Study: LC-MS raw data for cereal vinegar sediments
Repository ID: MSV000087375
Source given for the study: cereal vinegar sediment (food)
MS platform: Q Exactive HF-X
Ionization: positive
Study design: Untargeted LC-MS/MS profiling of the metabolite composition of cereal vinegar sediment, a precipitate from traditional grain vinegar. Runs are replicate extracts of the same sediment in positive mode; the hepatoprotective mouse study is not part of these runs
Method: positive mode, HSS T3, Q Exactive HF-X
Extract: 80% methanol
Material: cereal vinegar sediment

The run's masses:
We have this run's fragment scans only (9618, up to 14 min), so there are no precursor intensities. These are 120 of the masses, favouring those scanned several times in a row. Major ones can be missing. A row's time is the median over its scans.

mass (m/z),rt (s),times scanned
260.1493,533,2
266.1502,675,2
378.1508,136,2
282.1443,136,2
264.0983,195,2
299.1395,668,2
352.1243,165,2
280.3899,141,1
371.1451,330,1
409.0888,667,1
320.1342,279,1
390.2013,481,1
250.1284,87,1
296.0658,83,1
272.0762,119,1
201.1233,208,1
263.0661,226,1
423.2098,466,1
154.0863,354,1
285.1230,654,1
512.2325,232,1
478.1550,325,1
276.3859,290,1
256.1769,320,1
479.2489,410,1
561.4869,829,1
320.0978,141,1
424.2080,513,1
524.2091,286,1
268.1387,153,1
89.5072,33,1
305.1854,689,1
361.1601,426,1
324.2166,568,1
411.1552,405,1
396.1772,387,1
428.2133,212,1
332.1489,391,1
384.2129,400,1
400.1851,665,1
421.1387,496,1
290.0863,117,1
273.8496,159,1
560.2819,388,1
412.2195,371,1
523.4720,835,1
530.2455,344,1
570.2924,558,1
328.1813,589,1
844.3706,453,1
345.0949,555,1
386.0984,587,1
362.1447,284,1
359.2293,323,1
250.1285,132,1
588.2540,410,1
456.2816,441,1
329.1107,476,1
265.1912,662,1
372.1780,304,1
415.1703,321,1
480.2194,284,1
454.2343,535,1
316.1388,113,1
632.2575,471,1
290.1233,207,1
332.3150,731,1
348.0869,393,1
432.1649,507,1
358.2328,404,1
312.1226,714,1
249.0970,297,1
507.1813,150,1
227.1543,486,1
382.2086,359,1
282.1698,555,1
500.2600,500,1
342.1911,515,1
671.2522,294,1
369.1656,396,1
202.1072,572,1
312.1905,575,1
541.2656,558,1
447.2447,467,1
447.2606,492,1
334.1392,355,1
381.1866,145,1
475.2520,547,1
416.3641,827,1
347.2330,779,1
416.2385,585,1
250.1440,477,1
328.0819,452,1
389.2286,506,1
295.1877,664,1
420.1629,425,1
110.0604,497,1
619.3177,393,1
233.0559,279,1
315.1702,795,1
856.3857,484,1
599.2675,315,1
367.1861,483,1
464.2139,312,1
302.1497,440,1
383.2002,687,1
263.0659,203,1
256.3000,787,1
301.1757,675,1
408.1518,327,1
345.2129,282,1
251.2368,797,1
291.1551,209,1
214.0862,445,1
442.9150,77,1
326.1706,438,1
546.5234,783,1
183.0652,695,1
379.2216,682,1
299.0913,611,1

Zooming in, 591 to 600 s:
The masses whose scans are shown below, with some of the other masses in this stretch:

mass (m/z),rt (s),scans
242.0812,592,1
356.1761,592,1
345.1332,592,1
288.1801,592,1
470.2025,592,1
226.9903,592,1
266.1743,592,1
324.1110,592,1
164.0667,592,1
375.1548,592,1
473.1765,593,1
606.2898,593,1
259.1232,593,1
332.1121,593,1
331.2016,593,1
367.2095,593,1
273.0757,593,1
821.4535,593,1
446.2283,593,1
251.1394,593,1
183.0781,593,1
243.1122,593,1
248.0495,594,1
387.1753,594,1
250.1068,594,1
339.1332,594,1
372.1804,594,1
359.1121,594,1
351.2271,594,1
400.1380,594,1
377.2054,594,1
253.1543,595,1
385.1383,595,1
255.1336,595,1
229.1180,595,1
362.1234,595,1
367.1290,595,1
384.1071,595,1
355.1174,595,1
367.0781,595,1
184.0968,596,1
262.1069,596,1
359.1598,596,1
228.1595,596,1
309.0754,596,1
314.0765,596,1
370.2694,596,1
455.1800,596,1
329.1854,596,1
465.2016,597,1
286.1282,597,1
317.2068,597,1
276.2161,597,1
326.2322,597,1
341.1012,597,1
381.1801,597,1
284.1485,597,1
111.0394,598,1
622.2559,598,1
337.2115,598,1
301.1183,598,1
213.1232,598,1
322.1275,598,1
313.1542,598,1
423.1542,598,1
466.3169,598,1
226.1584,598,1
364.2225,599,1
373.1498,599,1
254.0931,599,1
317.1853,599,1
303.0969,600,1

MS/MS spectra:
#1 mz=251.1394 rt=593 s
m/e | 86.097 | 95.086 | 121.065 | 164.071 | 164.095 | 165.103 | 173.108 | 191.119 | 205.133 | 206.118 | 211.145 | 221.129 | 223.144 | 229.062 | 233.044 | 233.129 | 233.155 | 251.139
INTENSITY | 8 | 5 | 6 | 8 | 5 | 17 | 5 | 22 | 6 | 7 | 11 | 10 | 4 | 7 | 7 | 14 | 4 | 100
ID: Composition C13H19N2O3+; not identified further. Estimated probability 0.99.
Peak formulas, by exact mass: 251.139 C13H19N2O3+ (precursor); 233.129 C13H17N2O2+ (loss of H2O); 223.144 C12H19N2O2+ (loss of CO); 221.129 C12H17N2O2+ (loss of CH2O); 191.119 C11H15N2O+ (loss of C2H4O2); 173.108 C11H13N2+ (loss of C2H6O3); 165.103 C9H13N2O+ (loss of C4H6O2); 164.095 C9H12N2O+•; 164.071 C9H10NO2+ (loss of C4H9NO); 121.065 C8H9O+ (loss of C5H10N2O2); 95.086 C7H11+ (loss of C6H8N2O3); 86.097 C5H12N+ (loss of C8H7NO3)

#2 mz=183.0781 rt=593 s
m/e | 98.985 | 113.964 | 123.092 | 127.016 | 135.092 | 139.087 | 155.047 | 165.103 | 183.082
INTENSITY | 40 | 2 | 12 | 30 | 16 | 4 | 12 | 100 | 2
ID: Composition C6H16O4P+; not identified further.

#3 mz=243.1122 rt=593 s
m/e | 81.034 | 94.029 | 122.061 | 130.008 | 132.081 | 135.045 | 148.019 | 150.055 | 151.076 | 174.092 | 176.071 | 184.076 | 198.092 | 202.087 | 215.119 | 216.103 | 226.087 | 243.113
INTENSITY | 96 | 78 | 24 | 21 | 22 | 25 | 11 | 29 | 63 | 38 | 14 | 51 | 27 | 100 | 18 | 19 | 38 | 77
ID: Formula only (level 4): ion C14H15N2O2+; adduct uncertain.
Peak formulas, by exact mass: 243.113 C14H15N2O2+ (precursor); 226.087 C14H12NO2+ (loss of NH3); 216.103 C13H14NO2+ (loss of HCN); 215.119 C13H15N2O+ (loss of CO); 202.087 C12H12NO2+ (loss of C2H3N); 198.092 C13H12NO+ (loss of CH3NO); 184.076 C12H10NO+ (loss of C2H5NO); 176.071 C10H10NO2+ (loss of C4H5N); 174.092 C11H12NO+ (loss of C3H3NO); 151.076 C9H11O2+ (loss of C5H4N2); 150.055 C8H8NO2+ (loss of C6H7N); 135.045 C8H7O2+ (loss of C6H8N2); 132.081 C9H10N+ (loss of C5H5NO2); 122.061 C7H8NO+ (loss of C7H7NO); 94.029 C5H4NO+ (loss of C9H11NO); 81.034 C5H5O+ (loss of C9H10N2O)

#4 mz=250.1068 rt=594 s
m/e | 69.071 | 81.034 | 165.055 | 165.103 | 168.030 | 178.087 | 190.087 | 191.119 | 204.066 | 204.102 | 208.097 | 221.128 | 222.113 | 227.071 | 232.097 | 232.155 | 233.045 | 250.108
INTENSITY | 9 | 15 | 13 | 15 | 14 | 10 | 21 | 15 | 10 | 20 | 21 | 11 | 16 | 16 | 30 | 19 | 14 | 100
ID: Composition C13H16NO4+; not identified further. Estimated probability 0.95.
Peak formulas, by exact mass: 250.108 C13H16NO4+ (precursor); 232.097 C13H14NO3+ (loss of H2O); 222.113 C12H16NO3+ (loss of CO); 208.097 C11H14NO3+ (loss of C2H2O); 204.102 C12H14NO2+ (loss of CH2O2); 204.066 C11H10NO3+ (loss of C2H6O); 190.087 C11H12NO2+ (loss of C2H4O2); 178.087 C10H12NO2+ (loss of C3H4O2); 168.030 C7H6NO4+ (loss of C6H10); 165.055 C9H9O3+ (loss of C4H7NO); 81.034 C5H5O+ (loss of C8H11NO3); 69.071 C5H9+ (loss of C8H7NO4)

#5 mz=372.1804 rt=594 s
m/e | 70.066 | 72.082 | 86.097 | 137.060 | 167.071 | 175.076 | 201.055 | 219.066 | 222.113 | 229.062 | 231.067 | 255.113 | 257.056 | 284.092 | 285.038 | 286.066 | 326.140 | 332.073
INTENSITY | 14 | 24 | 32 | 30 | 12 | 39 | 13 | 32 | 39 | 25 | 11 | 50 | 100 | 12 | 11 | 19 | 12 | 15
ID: Mass differences fit C2H6O to 326.140. Small ions: 86.097 C5H12N+, 72.082 C4H10N+, 70.066 C4H8N+. Possible markers: 86.097 (leucine or isoleucine immonium). No formula scored well. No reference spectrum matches.

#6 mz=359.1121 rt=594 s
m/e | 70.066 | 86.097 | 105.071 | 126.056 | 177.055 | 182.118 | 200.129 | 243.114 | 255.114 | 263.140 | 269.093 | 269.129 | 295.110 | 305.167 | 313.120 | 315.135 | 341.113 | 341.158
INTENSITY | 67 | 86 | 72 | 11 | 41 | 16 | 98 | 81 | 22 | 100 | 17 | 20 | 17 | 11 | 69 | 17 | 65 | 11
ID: Small ions: 126.056 C6H8NO2+, 105.071 C8H9+, 86.097 C5H12N+, 70.066 C4H8N+. Possible markers: 86.097 (leucine or isoleucine immonium), 70.066 (proline immonium). No formula scored well. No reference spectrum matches.

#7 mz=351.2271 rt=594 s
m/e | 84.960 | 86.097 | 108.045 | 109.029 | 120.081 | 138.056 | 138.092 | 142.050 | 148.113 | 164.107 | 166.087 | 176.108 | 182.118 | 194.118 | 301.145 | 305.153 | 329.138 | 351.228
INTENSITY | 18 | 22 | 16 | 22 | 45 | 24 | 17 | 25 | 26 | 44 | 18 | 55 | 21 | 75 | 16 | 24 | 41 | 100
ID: Small ions: 164.107 C10H14NO+, 148.113 C10H14N+, 142.050 C6H8NO3+, 138.092 C8H12NO+, 138.056 C7H8NO2+, 120.081 C8H10N+, 109.029 C6H5O2+, 108.045 C6H6NO+, 86.097 C5H12N+. Possible markers: 120.081 (phenylalanine immonium), 86.097 (leucine or isoleucine immonium). Tentative formulas, best first: C19H31N2O4+, score 0.22. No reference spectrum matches.

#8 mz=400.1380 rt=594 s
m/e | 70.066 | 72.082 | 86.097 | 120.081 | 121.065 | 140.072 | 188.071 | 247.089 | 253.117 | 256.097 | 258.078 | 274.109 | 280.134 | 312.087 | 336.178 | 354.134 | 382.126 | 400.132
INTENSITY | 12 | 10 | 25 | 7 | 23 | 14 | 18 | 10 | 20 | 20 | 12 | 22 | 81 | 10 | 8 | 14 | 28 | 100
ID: Mass differences fit CH2O2 to 354.134. Small ions: 140.072 C7H10NO2+, 121.065 C8H9O+, 120.081 C8H10N+, 86.097 C5H12N+, 72.082 C4H10N+, 70.066 C4H8N+. Possible markers: 86.097 (leucine or isoleucine immonium). No formula scored well. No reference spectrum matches.

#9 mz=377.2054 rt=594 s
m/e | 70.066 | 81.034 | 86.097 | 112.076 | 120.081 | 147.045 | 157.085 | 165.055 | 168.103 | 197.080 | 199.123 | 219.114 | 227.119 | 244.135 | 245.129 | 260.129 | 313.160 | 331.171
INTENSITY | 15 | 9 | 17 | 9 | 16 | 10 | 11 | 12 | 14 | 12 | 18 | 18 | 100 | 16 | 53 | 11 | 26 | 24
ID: Small ions: 120.081 C8H10N+, 112.076 C6H10NO+, 86.097 C5H12N+, 81.034 C5H5O+, 70.066 C4H8N+. Possible markers: 120.081 (phenylalanine immonium), 86.097 (leucine or isoleucine immonium), 70.066 (proline immonium). No formula scored well. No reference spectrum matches.

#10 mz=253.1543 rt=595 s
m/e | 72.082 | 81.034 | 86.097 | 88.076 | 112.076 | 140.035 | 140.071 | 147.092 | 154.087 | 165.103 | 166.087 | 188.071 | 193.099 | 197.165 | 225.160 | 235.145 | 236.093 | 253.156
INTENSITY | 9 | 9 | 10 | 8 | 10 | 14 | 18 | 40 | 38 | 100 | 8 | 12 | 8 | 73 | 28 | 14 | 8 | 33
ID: Tentative composition C13H21N2O3+. Estimated probability 0.75.
Peak formulas, by exact mass: 253.156 C13H21N2O3+ (precursor); 235.145 C13H19N2O2+ (loss of H2O); 225.160 C12H21N2O2+ (loss of CO); 197.165 C11H21N2O+ (loss of C2O2); 193.099 C10H13N2O2+ (loss of C3H8O); 166.087 C9H12NO2+ (loss of C4H9NO); 165.103 C9H13N2O+ (loss of C4H8O2); 154.087 C8H12NO2+ (loss of C5H9NO); 147.092 C9H11N2+ (loss of C4H10O3); 140.071 C7H10NO2+ (loss of C6H11NO); 140.035 C6H6NO3+ (loss of C7H15N); 112.076 C6H10NO+ (loss of C7H11NO2); 88.076 C4H10NO+ (loss of C9H11NO2); 86.097 C5H12N+ (loss of C8H9NO3); 81.034 C5H5O+ (loss of C8H16N2O2); 72.082 C4H10N+ (loss of C9H11NO3)

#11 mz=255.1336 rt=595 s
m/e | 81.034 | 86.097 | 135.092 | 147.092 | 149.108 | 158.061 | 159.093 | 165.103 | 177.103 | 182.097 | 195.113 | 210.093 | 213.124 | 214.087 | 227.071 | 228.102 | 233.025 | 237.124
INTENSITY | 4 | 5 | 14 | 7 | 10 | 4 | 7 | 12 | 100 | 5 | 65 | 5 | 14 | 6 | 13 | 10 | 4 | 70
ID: Composition C12H19N2O4+; not identified further. Estimated probability 1.00.
Peak formulas, by exact mass: 237.124 C12H17N2O3+ (loss of H2O); 213.124 C10H17N2O3+ (loss of C2H2O); 195.113 C10H15N2O2+ (loss of C2H4O2); 177.103 C10H13N2O+ (loss of C2H6O3); 165.103 C9H13N2O+ (loss of C3H6O3); 159.093 C10H11N2+; 149.108 C9H13N2+ (loss of C3H6O4); 147.092 C9H11N2+ (loss of C3H8O4); 135.092 C8H11N2+ (loss of C4H8O4); 86.097 C5H12N+ (loss of C7H7NO4); 81.034 C5H5O+ (loss of C7H14N2O3)

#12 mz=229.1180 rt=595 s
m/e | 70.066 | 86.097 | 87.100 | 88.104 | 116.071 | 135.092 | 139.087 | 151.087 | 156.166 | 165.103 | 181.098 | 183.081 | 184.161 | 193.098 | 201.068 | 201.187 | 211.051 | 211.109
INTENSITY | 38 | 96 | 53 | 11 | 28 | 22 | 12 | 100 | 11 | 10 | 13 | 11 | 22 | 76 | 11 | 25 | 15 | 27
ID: Ion C10H17N2O4+, likely [M+H]+ of C10H16N2O4; structure open. Estimated probability 0.86.
Peak formulas, by exact mass: 211.109 C10H15N2O3+ (loss of H2O); 193.098 C10H13N2O2+ (loss of 2 H2O); 181.098 C9H13N2O2+ (loss of CH4O2); 165.103 C9H13N2O+ (loss of CH2O2 + H2O); 151.087 C8H11N2O+ (loss of C2H6O3); 139.087 C7H11N2O+ (loss of C3H6O3); 135.092 C8H11N2+ (loss of C2H6O4); 116.071 C5H10NO2+ (loss of C5H7NO2); 86.097 C5H12N+ (loss of C5H5NO4); 70.066 C4H8N+ (loss of C6H9NO4)

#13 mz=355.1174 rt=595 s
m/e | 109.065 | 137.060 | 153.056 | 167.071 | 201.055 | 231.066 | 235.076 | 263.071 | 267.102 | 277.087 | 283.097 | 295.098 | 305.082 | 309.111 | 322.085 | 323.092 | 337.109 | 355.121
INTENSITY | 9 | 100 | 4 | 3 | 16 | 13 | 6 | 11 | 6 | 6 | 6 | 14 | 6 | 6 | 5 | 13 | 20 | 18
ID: Composition C20H19O6+; not identified further. This scan alone may not settle the call. Estimated probability 0.91.
Peak formulas, by exact mass: 355.121 C20H19O6+ (precursor); 337.109 C20H17O5+ (loss of H2O); 323.092 C19H15O5+ (loss of CH4O); 305.082 C19H13O4+; 295.098 C18H15O4+ (loss of C2H4O2); 283.097 C17H15O4+ (loss of C3H4O2); 277.087 C18H13O3+ (loss of C2H6O3); 267.102 C17H15O3+ (loss of C3H4O3); 263.071 C17H11O3+ (loss of C3H8O3); 235.076 C16H11O2+ (loss of C4H8O4); 231.066 C13H11O4+ (loss of C7H8O2); 201.055 C12H9O3+ (loss of C8H10O3); 153.056 C8H9O3+; 137.060 C8H9O2+; 109.065 C7H9O+

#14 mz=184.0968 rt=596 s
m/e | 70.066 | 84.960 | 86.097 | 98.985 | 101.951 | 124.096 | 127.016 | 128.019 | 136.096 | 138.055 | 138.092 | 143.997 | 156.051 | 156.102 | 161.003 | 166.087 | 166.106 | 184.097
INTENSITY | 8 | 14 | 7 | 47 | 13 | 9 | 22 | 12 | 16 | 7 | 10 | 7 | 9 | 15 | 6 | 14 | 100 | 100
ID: Tentative composition C9H14NO3+. This ion alone may not settle the call.

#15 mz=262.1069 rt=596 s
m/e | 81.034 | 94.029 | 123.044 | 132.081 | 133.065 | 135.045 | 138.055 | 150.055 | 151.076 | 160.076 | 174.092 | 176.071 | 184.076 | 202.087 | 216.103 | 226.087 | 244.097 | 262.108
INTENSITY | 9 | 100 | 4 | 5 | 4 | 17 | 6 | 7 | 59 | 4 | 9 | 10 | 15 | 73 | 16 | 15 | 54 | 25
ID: Tentative composition C14H16NO4+. This ion alone may not settle the call. Estimated probability 0.81.
Peak formulas, by exact mass: 262.108 C14H16NO4+ (precursor); 244.097 C14H14NO3+ (loss of H2O); 226.087 C14H12NO2+ (loss of 2 H2O); 216.103 C13H14NO2+ (loss of CH2O2); 202.087 C12H12NO2+ (loss of C2H4O2); 184.076 C12H10NO+ (loss of C2H6O3); 176.071 C10H10NO2+ (loss of C4H6O2); 174.092 C11H12NO+ (loss of C3H4O3); 151.076 C9H11O2+ (loss of C5H5NO2); 150.055 C8H8NO2+ (loss of C6H8O2); 138.055 C7H8NO2+ (loss of C7H8O2); 135.045 C8H7O2+ (loss of C6H9NO2); 132.081 C9H10N+ (loss of C5H6O4); 94.029 C5H4NO+ (loss of C9H12O3); 81.034 C5H5O+ (loss of C9H11NO3)

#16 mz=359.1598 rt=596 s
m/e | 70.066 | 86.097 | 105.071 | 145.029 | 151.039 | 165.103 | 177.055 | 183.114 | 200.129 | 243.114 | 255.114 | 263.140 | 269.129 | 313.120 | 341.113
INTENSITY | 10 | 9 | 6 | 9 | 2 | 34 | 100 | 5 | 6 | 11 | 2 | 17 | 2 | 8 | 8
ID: Tentative composition C19H23N2O5+. Estimated probability 0.56.
Peak formulas, by exact mass: 313.120 C17H17N2O4+ (loss of C2H6O); 263.140 C14H19N2O3+ (loss of C5H4O2); 243.114 C14H15N2O2+ (loss of C5H8O3); 200.129 C10H18NO3+ (loss of C9H5NO2); 183.114 C9H15N2O2+ (loss of C10H8O3); 177.055 C10H9O3+ (loss of C9H14N2O2); 165.103 C9H13N2O+ (loss of C10H10O4); 145.029 C9H5O2+; 105.071 C8H9+; 86.097 C5H12N+; 70.066 C4H8N+

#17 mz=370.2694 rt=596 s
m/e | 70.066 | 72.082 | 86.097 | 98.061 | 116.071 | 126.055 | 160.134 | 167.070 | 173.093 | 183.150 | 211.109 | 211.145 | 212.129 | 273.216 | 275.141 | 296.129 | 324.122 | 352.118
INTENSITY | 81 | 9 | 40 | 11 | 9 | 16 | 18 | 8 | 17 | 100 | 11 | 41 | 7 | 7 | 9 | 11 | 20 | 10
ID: Ion C19H36N3O4+, likely [M+H]+ of C19H35N3O4; structure open. Estimated probability 0.98.
Peak formulas, by exact mass: 212.129 C11H18NO3+ (loss of C8H18N2O); 211.145 C11H19N2O2+ (loss of C8H17NO2); 211.109 C10H15N2O3+ (loss of C9H21NO); 183.150 C10H19N2O+ (loss of C9H17NO3); 173.093 C7H13N2O3+ (loss of C12H23NO); 167.070 C9H11O3+; 160.134 C8H18NO2+; 126.055 C6H8NO2+; 116.071 C5H10NO2+; 98.061 C5H8NO+; 86.097 C5H12N+; 72.082 C4H10N+; 70.066 C4H8N+

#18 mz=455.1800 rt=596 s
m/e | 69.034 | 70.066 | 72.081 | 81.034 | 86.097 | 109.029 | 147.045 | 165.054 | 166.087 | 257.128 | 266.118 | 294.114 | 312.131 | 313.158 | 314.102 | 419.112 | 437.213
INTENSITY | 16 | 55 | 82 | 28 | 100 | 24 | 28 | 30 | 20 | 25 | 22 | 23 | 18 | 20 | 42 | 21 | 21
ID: Small ions: 109.029 C6H5O2+, 86.097 C5H12N+, 81.034 C5H5O+, 72.081 C4H10N+, 70.066 C4H8N+, 69.034 C4H5O+. Possible markers: 86.097 (leucine or isoleucine immonium), 70.066 (proline immonium). No formula scored well. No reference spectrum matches.

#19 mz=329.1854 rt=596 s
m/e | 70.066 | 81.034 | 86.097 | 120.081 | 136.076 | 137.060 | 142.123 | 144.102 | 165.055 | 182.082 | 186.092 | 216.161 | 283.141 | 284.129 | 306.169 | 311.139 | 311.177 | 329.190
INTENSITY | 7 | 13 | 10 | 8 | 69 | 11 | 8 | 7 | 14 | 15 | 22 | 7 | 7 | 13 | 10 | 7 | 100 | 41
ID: Composition C19H25N2O3+; not identified further. Estimated probability 0.99.
Peak formulas, by exact mass: 329.190 C19H25N2O3+ (precursor); 311.177 C19H23N2O2+ (loss of H2O); 284.129 C17H18NO3+ (loss of C2H7N); 186.092 C12H12NO+ (loss of C7H13NO2); 182.082 C9H12NO3+ (loss of C10H13N); 165.055 C9H9O3+ (loss of C10H16N2); 144.102 C7H14NO2+ (loss of C12H11NO); 142.123 C8H16NO+ (loss of C11H9NO2); 137.060 C8H9O2+ (loss of C11H16N2O); 136.076 C8H10NO+ (loss of C11H15NO2); 120.081 C8H10N+; 86.097 C5H12N+; 81.034 C5H5O+; 70.066 C4H8N+

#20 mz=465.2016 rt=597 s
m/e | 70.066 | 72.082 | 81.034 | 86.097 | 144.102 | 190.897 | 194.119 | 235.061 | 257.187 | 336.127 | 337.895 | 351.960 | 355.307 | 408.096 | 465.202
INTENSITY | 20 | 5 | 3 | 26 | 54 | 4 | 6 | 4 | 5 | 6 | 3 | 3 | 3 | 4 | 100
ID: Tentative formulas, best first: C26H29N2O6+, score 0.79; C18H33N4O8S+, score 0.10. If right, neutral C26H28N2O6, [M+H]+. Under C26H29N2O6+: fragment formulas: 235.061 C12H11O5+, 194.119 C11H16NO2+, 144.102 C7H14NO2+, 86.097 C5H12N+, 81.034 C5H5O+, 72.082 C4H10N+, 70.066 C4H8N+. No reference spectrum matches.

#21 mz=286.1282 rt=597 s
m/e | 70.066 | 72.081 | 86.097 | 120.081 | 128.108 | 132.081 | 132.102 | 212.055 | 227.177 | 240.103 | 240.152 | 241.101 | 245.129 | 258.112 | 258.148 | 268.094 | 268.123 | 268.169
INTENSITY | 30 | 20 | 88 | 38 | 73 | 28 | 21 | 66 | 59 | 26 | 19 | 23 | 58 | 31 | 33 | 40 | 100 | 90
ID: Tentative composition C13H20NO6+.

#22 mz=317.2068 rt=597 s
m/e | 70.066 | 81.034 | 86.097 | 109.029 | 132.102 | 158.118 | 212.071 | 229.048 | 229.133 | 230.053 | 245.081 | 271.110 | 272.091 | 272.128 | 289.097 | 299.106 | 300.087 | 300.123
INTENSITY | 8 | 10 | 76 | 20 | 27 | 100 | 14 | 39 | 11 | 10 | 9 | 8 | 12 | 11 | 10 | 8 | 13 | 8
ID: Ion C15H29N2O5+, likely [M+H]+ of C15H28N2O5; structure open. Estimated probability 0.98. Class: Carboxylic acids and derivatives.
Peak formulas, by exact mass: 158.118 C8H16NO2+ (loss of C7H13NO3); 132.102 C6H14NO2+ (loss of C9H15NO3); 109.029 C6H5O2+; 86.097 C5H12N+; 81.034 C5H5O+; 70.066 C4H8N+

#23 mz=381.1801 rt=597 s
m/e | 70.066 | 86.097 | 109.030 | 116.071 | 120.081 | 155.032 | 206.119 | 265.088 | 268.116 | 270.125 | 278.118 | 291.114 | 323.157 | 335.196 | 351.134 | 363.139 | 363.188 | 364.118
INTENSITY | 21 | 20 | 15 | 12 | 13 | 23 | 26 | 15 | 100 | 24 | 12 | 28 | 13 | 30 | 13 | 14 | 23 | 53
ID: Small ions: 116.071 C5H10NO2+, 86.097 C5H12N+, 70.066 C4H8N+. Possible markers: 86.097 (leucine or isoleucine immonium), 70.066 (proline immonium). No formula scored well. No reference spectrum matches.

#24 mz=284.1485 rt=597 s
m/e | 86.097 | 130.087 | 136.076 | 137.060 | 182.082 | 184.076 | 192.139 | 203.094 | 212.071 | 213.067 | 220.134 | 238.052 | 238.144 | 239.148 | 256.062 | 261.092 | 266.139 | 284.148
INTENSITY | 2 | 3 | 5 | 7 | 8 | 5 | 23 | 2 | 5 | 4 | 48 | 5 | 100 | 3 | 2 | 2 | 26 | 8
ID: Ion C14H22NO5+, likely [M+H]+ of C14H21NO5; structure open. Estimated probability 0.96. Class: Carboxylic acids and derivatives.
Peak formulas, by exact mass: 284.148 C14H22NO5+ (precursor); 266.139 C14H20NO4+ (loss of H2O); 238.144 C13H20NO3+ (loss of CH2O2); 220.134 C13H18NO2+ (loss of CH2O2 + H2O); 192.139 C12H18NO+ (loss of C2H4O4); 184.076 C12H10NO+; 182.082 C9H12NO3+ (loss of C5H10O2); 137.060 C8H9O2+ (loss of C6H13NO3); 136.076 C8H10NO+ (loss of C6H12O4)

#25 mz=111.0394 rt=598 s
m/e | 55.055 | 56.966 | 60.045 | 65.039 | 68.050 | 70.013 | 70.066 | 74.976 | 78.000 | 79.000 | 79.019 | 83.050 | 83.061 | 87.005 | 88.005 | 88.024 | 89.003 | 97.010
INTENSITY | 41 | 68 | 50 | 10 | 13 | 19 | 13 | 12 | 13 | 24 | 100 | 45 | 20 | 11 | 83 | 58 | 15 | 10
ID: Small ions: 60.045 C2H6NO+. No formula scored well. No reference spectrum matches.

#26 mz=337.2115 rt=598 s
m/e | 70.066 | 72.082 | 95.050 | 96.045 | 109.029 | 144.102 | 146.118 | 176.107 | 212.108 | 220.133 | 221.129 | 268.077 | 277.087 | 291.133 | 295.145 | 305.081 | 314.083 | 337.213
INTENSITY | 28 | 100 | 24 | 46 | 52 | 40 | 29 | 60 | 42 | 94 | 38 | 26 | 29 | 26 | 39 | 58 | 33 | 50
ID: Small ions: 146.118 C7H16NO2+, 144.102 C7H14NO2+, 109.029 C6H5O2+, 96.045 C5H6NO+, 95.050 C6H7O+, 72.082 C4H10N+, 70.066 C4H8N+. Possible markers: 70.066 (proline immonium). No formula scored well. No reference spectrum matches.

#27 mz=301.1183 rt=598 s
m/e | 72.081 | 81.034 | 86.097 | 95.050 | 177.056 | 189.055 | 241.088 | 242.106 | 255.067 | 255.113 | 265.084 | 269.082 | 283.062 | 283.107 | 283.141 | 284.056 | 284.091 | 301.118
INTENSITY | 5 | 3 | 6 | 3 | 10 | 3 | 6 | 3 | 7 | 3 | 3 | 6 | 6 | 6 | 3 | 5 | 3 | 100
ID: Ion C16H17N2O4+, likely [M+H]+ of C16H16N2O4; structure open. Estimated probability 0.70.
Peak formulas, by exact mass: 301.118 C16H17N2O4+ (precursor); 255.113 C15H15N2O2+ (loss of CH2O2); 255.067 C15H11O4+ (loss of CH6N2); 242.106 C14H14N2O2+•; 241.088 C15H13O3+ (loss of CH4N2O); 189.055 C11H9O3+ (loss of C5H8N2O); 177.056 C10H9O3+ (loss of C6H8N2O); 95.050 C6H7O+; 81.034 C5H5O+; 72.081 C4H10N+

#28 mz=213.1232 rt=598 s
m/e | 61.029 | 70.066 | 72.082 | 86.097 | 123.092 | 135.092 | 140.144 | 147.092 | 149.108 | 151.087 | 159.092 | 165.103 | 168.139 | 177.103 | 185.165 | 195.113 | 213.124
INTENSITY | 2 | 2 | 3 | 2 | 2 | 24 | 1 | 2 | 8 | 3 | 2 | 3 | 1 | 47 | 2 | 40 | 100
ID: Ion C10H17N2O3+, likely [M+H]+ of C10H16N2O3; structure open. Estimated probability 0.99. Class: Diazines.
Peak formulas, by exact mass: 213.124 C10H17N2O3+ (precursor); 195.113 C10H15N2O2+ (loss of H2O); 177.103 C10H13N2O+ (loss of 2 H2O); 165.103 C9H13N2O+ (loss of CH4O2); 151.087 C8H11N2O+ (loss of C2H6O2); 149.108 C9H13N2+ (loss of CH2O2 + H2O); 135.092 C8H11N2+ (loss of C2H6O3); 86.097 C5H12N+ (loss of C5H5NO3); 72.082 C4H10N+ (loss of C6H7NO3); 61.029 C2H5O2+ (loss of C8H12N2O)
Candidates for C10H16N2O3 [M+H]+, with the chance of each: 8% Cc1cnc(C)c(CC(O)C(O)CO)n1 (in silico); 7% 4-(5,6-dimethylpyrazin-2-yl)butane-1,2,3-triol, Cc1ncc(CC(O)C(O)CO)nc1C; 4% Cc1cnc(CC(O)C(O)CO)c(C)n1 (in silico); 81% other

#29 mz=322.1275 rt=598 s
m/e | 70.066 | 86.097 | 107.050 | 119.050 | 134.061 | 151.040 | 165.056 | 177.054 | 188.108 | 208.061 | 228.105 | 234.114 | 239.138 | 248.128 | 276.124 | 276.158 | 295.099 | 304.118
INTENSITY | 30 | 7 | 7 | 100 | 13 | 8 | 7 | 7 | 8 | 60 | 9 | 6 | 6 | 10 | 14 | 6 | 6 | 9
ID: Ion C16H20NO6+, likely [M+H]+ of C16H19NO6; structure open. Estimated probability 0.84.
Peak formulas, by exact mass: 276.124 C15H18NO4+ (loss of CH2O2); 248.128 C14H18NO3+ (loss of C2H2O3); 234.114 C13H16NO3+ (loss of C3H4O3); 208.061 C10H10NO4+ (loss of C6H10O2); 188.108 C12H14NO+ (loss of C4H6O5); 165.056 C9H9O3+ (loss of C7H11NO3); 151.040 C8H7O3+ (loss of C8H13NO3); 134.061 C8H8NO+ (loss of C8H12O5); 119.050 C8H7O+; 107.050 C7H7O+; 86.097 C5H12N+; 70.066 C4H8N+

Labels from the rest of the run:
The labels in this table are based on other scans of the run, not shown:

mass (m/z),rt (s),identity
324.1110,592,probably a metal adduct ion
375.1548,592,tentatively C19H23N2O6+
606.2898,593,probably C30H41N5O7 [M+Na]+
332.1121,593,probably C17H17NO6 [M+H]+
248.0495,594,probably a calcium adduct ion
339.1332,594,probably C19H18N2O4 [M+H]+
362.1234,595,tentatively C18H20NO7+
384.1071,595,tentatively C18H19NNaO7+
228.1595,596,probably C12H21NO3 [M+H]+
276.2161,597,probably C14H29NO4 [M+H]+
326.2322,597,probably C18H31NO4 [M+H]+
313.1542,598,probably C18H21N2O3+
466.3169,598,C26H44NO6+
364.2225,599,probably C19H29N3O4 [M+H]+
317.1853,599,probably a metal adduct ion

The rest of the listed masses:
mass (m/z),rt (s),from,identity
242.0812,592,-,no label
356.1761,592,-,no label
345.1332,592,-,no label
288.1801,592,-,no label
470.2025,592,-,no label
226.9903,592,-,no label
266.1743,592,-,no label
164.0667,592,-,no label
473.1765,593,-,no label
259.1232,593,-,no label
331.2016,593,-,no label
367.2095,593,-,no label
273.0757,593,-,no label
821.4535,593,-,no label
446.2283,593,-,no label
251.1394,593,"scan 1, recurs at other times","C13H19N2O3+ (perhaps background, or a peak's tail)"
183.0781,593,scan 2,probably C6H16O4P+
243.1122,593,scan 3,C14H15N2O2+
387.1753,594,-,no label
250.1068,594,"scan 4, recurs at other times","C13H16NO4+ (perhaps background, or a peak's tail)"
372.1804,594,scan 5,no label
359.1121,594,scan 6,no label
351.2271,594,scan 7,no label
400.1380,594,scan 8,no label
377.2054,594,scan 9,no label
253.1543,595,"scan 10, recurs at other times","tentatively C13H21N2O3+ (perhaps background, or a peak's tail)"
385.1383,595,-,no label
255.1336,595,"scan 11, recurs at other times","C12H19N2O4+ (perhaps background, or a peak's tail)"
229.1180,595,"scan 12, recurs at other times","probably C10H16N2O4 [M+H]+ (perhaps background, or a peak's tail)"
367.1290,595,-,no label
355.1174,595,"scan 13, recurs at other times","probably C20H19O6+ (perhaps background, or a peak's tail)"
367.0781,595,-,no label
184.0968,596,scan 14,tentatively C9H14NO3+
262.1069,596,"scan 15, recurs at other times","tentatively C14H16NO4+ (perhaps background, or a peak's tail)"
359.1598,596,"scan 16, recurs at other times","tentatively C19H23N2O5+ (perhaps background, or a peak's tail)"
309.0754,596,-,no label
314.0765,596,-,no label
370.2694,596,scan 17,probably C19H35N3O4 [M+H]+
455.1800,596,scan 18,no label
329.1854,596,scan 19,C19H25N2O3+
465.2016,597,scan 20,no label
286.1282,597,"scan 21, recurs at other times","tentatively C13H20NO6+ (perhaps background, or a peak's tail)"
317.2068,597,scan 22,probably C15H28N2O5 [M+H]+
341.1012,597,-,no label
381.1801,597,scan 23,no label
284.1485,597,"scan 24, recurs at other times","probably C14H21NO5 [M+H]+ (perhaps background, or a peak's tail)"
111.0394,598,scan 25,no label
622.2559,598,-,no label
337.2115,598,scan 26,no label
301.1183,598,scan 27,probably C16H16N2O4 [M+H]+
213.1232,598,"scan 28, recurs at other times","probably C10H16N2O3 [M+H]+ (perhaps background, or a peak's tail)"
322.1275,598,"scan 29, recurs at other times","probably C16H19NO6 [M+H]+ (perhaps background, or a peak's tail)"
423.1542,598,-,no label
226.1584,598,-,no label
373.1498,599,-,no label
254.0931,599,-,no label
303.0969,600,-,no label